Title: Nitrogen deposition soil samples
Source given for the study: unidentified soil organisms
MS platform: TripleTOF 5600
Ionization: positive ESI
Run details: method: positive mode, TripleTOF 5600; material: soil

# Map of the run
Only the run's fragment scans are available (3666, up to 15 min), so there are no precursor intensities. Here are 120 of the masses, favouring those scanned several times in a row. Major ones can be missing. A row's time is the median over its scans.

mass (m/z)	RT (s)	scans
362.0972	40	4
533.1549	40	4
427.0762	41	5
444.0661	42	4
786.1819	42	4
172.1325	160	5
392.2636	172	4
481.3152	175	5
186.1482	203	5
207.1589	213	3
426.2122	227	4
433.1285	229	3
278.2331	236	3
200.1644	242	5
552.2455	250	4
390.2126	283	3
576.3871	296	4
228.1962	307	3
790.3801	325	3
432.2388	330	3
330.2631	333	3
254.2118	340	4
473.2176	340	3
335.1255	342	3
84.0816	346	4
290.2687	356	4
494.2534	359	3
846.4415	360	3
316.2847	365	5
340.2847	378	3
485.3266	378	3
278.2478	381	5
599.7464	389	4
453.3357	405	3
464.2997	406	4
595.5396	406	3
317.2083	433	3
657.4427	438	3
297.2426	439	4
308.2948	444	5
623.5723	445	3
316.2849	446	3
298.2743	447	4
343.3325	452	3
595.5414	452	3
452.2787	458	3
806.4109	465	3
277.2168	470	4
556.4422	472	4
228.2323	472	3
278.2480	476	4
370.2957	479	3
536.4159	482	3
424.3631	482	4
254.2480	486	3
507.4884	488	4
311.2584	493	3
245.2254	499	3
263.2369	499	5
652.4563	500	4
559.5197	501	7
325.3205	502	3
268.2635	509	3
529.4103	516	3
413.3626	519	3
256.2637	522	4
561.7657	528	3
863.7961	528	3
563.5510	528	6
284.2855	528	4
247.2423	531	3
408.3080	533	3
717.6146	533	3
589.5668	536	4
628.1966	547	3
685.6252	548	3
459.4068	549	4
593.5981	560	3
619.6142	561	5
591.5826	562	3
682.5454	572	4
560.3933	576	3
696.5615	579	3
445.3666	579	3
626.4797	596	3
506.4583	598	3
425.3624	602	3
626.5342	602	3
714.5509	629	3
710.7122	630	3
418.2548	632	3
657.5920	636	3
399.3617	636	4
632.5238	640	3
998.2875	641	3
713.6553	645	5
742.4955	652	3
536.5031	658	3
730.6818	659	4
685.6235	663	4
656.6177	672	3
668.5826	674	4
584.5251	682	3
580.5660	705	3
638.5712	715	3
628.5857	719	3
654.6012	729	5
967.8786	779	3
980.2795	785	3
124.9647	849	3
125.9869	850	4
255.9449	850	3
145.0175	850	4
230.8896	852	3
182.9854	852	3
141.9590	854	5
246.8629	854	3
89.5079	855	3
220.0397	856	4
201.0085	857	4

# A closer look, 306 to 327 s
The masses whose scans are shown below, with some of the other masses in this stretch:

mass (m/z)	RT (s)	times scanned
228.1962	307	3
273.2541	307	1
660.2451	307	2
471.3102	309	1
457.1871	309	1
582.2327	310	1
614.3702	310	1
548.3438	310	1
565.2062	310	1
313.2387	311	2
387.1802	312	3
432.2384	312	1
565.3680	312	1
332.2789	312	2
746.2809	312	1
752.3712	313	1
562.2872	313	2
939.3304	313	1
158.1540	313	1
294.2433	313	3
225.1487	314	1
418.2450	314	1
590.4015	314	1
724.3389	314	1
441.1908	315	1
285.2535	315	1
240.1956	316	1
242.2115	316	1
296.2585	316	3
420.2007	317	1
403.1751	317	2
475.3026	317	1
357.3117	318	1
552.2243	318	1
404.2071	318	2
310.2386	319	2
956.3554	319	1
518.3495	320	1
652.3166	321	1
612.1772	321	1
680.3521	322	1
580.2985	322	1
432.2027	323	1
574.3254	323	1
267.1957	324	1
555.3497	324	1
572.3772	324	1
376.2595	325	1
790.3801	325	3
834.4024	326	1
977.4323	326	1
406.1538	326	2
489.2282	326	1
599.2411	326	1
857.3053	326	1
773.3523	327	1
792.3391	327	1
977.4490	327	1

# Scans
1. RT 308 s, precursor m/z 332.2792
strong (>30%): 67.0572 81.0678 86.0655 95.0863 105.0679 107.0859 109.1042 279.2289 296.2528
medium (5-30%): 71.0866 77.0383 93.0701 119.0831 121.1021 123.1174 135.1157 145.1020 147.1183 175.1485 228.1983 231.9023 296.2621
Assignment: Tentative composition C18H38NO4+.

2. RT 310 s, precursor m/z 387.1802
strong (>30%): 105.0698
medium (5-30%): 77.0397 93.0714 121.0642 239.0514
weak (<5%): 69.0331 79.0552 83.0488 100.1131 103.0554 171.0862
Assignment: C22H27O6+; most likely C22H26O6 as [M+H]+. No structure assigned.
Peaks: 77.0397: C6H5+; 103.0554: C8H7+; 105.0698: C8H9+; 121.0642: C8H9O+
Chance of each structure for C22H26O6 [M+H]+: 0.51 Cc1ccc(C2OC3COC(c4ccc(C)cc4)OC3C(C(O)CO)O2)cc1; 0.05 Cc1ccc(C2OCC(C3OC(c4ccc(C)cc4)OC3C(O)CO)O2)cc1; 0.04 Cc1ccc(C2OCC(C(O)C(O)C3COC(c4ccc(C)cc4)O3)O2)cc1; 0.40 something else

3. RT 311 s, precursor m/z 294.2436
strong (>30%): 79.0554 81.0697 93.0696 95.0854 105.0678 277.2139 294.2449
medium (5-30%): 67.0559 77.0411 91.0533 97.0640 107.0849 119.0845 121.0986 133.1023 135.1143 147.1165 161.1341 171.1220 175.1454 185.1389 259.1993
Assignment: Composition C18H32NO2+; not identified further.

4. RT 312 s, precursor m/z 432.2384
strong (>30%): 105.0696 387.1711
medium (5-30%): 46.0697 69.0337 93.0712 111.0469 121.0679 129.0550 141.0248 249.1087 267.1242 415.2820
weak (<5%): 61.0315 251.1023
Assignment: Composition C24H34NO6+; not identified further. This scan alone may not settle the call.

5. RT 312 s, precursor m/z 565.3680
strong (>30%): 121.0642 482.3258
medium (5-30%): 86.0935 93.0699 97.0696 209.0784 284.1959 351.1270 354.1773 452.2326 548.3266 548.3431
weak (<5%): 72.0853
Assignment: Precursor loses NH3 to 548.3431. By mass alone: 93.0699 C7H9+.

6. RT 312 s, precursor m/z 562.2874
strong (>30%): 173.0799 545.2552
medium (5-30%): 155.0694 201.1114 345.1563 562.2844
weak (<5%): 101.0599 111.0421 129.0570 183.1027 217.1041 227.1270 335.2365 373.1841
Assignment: Tentative composition C26H44NO12+.
Peaks: 155.0694: C8H11O3+; 173.0799: C8H13O4+; 201.1114: C10H17O4+; 335.2365: C24H31O+; 345.1563: C16H25O8+; 545.2552: C26H41O12+; 562.2844: C26H44NO12+ (precursor)

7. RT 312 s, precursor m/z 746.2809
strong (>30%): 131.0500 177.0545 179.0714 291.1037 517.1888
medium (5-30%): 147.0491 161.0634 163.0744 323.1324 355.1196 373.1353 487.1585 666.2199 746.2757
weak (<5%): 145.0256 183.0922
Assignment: Composition C40H44NO13+; not identified further.
Peaks: 131.0500: C9H7O+; 163.0744: C10H11O2+; 177.0545: C10H9O3+; 179.0714: C10H11O3+; 323.1324: C13H23O9+; 355.1196: C20H19O6+; 373.1353: C13H25O12+; 487.1585: C25H27O10+; 666.2199: C34H36NO13+; 746.2757: C40H44NO13+ (precursor)

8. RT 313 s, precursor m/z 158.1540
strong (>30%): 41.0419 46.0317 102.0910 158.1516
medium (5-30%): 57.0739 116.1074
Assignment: Precursor loses C3H6 to 116.1074, C4H8 to 102.0910.

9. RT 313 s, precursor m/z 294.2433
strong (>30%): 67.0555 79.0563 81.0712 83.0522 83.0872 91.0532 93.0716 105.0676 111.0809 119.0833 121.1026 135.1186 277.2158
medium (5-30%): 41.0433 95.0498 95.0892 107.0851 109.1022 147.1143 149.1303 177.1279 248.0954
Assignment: Precursor loses NH3 to 277.2158. By mass alone: 109.1022 C8H13+, 107.0851 C8H11+, 95.0498 C6H7O+.

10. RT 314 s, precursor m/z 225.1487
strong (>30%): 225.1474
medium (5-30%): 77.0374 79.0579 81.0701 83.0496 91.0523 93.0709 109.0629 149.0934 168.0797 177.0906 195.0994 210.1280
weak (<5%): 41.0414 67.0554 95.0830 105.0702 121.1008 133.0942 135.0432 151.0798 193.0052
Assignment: Tentative composition C13H21O3+.

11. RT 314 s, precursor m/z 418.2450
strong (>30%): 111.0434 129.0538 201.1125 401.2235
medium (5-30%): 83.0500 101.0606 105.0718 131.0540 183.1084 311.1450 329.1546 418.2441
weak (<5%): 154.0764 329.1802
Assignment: Tentative composition C20H36NO8+. This scan alone may not settle the call.
Peaks: 83.0500: C5H7O+; 101.0606: C5H9O2+; 111.0434: C6H7O2+; 129.0538: C6H9O3+; 201.1125: C10H17O4+; 418.2441: C20H36NO8+ (precursor)

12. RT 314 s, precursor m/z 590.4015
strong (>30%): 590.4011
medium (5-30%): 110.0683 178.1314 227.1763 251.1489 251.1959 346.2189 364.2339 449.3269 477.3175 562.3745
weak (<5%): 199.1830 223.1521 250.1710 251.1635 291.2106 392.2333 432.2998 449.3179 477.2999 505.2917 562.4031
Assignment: C30H52N7O5+; most likely C30H51N7O5 as [M+H]+. No structure assigned.
Peaks: 223.1521: C6H19N6O3+; 227.1763: C12H23N2O2+; 250.1710: C19H22+•; 251.1635: C15H23O3+; 251.1959: C11H27N2O4+; 291.2106: C22H27+; 346.2189: C13H28N7O4+; 364.2339: C18H30N5O3+; 392.2333: C21H32N2O5+•; 477.2999: C27H37N6O2+; 477.3175: C24H41N6O4+; 562.3745: C28H48N7O5+; 590.4011: C30H52N7O5+ (precursor)

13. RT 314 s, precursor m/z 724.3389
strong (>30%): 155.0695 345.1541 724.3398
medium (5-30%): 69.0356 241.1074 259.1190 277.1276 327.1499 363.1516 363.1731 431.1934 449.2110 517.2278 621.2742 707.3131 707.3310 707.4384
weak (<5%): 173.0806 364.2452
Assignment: C32H54NO17+; most likely C32H50O17 as [M+NH4]+. No structure assigned. Class: Carboxylic acids and derivatives.
Peaks: 155.0695: C8H11O3+; 241.1074: C12H17O5+; 259.1190: C12H19O6+; 277.1276: C12H21O7+; 345.1541: C16H25O8+; 363.1516: C12H27O12+; 363.1731: C27H23O+; 431.1934: C20H31O10+; 517.2278: C24H37O12+; 621.2742: C28H45O15+; 707.3131: C32H51O17+; 707.3310: C32H53NO16+•; 724.3398: C32H54NO17+ (precursor)
Chance of each structure for C32H50O17 [M+NH4]+: 0.18 CC(O)CC(=O)OC(C)CC(=O)OC(C)CC(=O)OC(C)CC(=O)OC(C)CC(=O)OC(C)CC(=O)OC(C)CC(=O)OC(C)CC(=O)O (in silico); 0.82 something else

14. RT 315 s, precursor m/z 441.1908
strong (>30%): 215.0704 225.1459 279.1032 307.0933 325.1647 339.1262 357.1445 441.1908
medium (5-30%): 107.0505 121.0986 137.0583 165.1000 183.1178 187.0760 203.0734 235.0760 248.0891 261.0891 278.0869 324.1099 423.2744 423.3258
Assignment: C25H29O7+; most likely C25H28O7 as [M+H]+. No structure assigned.

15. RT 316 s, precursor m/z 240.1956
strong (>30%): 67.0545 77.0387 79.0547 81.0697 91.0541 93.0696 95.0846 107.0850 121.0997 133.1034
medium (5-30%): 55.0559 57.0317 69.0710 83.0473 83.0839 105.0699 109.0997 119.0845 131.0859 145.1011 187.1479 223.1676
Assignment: Composition C14H26NO2+; not identified further.
Peaks: 67.0545: C5H7+; 69.0710: C5H9+; 77.0387: C6H5+; 79.0547: C6H7+; 81.0697: C6H9+; 91.0541: C7H7+; 93.0696: C7H9+; 95.0846: C7H11+; 105.0699: C8H9+; 107.0850: C8H11+; 119.0845: C9H11+; 131.0859: C10H11+; 145.1011: C11H13+; 187.1479: C14H19+; 223.1676: C14H23O2+

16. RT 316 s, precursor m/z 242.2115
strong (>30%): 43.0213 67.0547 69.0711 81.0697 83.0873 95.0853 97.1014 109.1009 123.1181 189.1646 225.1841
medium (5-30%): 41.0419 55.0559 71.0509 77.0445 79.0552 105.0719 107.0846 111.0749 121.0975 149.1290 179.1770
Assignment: Composition C14H28NO2+; not identified further.
Peaks: 67.0547: C5H7+; 69.0711: C5H9+; 79.0552: C6H7+; 81.0697: C6H9+; 95.0853: C7H11+; 97.1014: C7H13+; 107.0846: C8H11+; 109.1009: C8H13+; 189.1646: C14H21+; 225.1841: C14H25O2+

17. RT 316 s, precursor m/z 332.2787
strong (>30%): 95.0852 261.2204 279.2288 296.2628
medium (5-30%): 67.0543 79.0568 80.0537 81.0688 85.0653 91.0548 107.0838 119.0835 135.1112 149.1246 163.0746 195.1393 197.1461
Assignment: Tentative composition C18H38NO4+. This scan alone may not settle the call.

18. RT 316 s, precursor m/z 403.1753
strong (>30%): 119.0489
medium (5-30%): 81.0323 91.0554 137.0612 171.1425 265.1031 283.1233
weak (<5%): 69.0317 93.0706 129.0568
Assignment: C22H27O7+; most likely C22H26O7 as [M+H]+. No structure assigned.
Peaks: 81.0323: C5H5O+; 91.0554: C7H7+; 119.0489: C8H7O+

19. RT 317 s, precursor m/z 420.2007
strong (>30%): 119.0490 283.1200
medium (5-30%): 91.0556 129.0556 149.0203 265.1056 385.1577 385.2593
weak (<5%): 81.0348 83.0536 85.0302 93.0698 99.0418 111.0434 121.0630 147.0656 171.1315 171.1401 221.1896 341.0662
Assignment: Elutes with scan 18, and together they fit one molecule, C22H26O7, as [M+H]+ there and [M+NH4]+ here. So this ion is probably C22H30NO7+.
Peaks: 111.0434: C6H7O2+; 119.0490: C8H7O+; 129.0556: C6H9O3+; 147.0656: C6H11O4+; 265.1056: C14H17O5+; 283.1200: C17H17NO3+•

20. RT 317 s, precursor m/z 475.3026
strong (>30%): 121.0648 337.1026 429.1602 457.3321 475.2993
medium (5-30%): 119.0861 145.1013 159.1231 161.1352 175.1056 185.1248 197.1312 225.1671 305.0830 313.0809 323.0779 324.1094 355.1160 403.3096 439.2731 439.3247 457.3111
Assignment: Precursor loses HCl to 439.3247. By mass alone: 159.1231 C6H15N4O+, 145.1013 C11H13+, 119.0861 C9H11+.

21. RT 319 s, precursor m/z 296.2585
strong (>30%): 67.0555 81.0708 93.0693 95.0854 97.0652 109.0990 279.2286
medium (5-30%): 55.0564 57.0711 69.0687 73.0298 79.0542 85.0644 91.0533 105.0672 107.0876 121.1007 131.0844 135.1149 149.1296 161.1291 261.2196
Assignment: Composition C18H34NO2+; not identified further.
Peaks: 57.0711: C4H9+; 69.0687: C5H9+; 79.0542: C6H7+; 81.0708: C6H9+; 85.0644: C5H9O+; 91.0533: C7H7+; 93.0693: C7H9+; 95.0854: C7H11+; 97.0652: C6H9O+; 121.1007: C9H13+; 131.0844: C10H11+; 261.2196: C18H29O+

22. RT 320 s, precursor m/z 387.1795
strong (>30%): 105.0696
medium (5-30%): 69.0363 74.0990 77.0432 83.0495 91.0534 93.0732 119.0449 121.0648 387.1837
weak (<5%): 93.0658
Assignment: C22H27O6+; most likely C22H26O6 as [M+H]+. No structure assigned.
Peaks: 83.0495: C5H7O+; 91.0534: C7H7+; 105.0696: C8H9+; 121.0648: C8H9O+; 387.1837: C22H27O6+ (precursor)
Chance of each structure for C22H26O6 [M+H]+: 0.51 Cc1ccc(C2OC3COC(c4ccc(C)cc4)OC3C(C(O)CO)O2)cc1; 0.05 Cc1ccc(C2OCC(C3OC(c4ccc(C)cc4)OC3C(O)CO)O2)cc1; 0.04 Cc1ccc(C2OCC(C(O)C(O)C3COC(c4ccc(C)cc4)O3)O2)cc1; 0.40 something else

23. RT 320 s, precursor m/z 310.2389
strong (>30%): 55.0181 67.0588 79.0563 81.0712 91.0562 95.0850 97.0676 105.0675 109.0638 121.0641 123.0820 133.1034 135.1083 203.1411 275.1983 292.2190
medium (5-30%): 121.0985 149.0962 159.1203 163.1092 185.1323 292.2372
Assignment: Tentative composition C18H32NO3+. Some main peaks are unassigned, so the spectrum may be mixed.

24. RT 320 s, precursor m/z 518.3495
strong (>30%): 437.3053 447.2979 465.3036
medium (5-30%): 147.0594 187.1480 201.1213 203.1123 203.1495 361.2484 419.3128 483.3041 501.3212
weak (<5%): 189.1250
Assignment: Tentative composition C30H48NO6+.
Peaks: 187.1480: C14H19+; 419.3128: C26H43O4+; 437.3053: C29H41O3+; 447.2979: C26H41NO5+•; 465.3036: C30H41O4+; 501.3212: C30H45O6+

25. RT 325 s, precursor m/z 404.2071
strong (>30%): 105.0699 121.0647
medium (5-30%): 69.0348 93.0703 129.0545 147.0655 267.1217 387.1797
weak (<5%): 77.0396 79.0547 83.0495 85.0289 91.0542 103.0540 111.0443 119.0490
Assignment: Composition C22H30NO6+; not identified further.
Peaks: 93.0703: C7H9+; 105.0699: C8H9+; 111.0443: C6H7O2+; 121.0647: C8H9O+; 129.0545: C6H9O3+; 147.0655: C6H11O4+; 267.1217: C14H19O5+; 387.1797: C22H27O6+

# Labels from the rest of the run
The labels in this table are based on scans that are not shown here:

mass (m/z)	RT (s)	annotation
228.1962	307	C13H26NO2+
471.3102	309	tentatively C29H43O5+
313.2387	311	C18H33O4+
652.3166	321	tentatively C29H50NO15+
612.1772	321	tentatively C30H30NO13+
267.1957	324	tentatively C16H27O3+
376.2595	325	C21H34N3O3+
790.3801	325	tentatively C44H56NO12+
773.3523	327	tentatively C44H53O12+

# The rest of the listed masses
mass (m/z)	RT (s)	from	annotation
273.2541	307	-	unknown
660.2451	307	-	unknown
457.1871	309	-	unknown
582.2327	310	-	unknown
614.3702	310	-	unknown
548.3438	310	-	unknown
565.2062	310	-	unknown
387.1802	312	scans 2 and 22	probably C22H26O6 [M+H]+
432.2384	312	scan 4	probably C24H34NO6+
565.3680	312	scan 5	unknown
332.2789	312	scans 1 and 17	tentatively C18H38NO4+
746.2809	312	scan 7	C40H44NO13+
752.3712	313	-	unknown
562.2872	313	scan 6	tentatively C26H44NO12+
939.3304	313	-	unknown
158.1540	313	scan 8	unknown
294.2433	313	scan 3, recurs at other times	probably C18H32NO2+ (perhaps background, or a peak's tail)
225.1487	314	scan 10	tentatively C13H21O3+
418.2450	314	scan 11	tentatively C20H36NO8+
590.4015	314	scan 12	probably C30H51N7O5 [M+H]+
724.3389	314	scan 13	probably C32H50O17 [M+NH4]+
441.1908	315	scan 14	probably C25H28O7 [M+H]+
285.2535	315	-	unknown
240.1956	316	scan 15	C14H26NO2+
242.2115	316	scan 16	C14H28NO2+
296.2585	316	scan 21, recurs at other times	C18H34NO2+ (perhaps background, or a peak's tail)
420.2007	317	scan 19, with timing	probably [M+NH4]+ of the molecule that gives 403.1751 (C22H26O7)
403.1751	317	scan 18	probably C22H26O7 [M+H]+
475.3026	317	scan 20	unknown
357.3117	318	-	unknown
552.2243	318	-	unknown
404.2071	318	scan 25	C22H30NO6+
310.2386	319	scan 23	tentatively C18H32NO3+ (the spectrum may be mixed)
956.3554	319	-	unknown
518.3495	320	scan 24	tentatively C30H48NO6+
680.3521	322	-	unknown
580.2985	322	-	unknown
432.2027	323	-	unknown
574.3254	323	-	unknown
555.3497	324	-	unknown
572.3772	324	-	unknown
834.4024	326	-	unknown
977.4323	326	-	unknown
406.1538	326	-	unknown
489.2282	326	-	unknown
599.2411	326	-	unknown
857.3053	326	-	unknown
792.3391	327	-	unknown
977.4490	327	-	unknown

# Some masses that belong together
- At 317 s, 2 masses probably come from one molecule, C22H26O7: 403.1751 [M+H]+ and 420.2007 [M+NH4]+.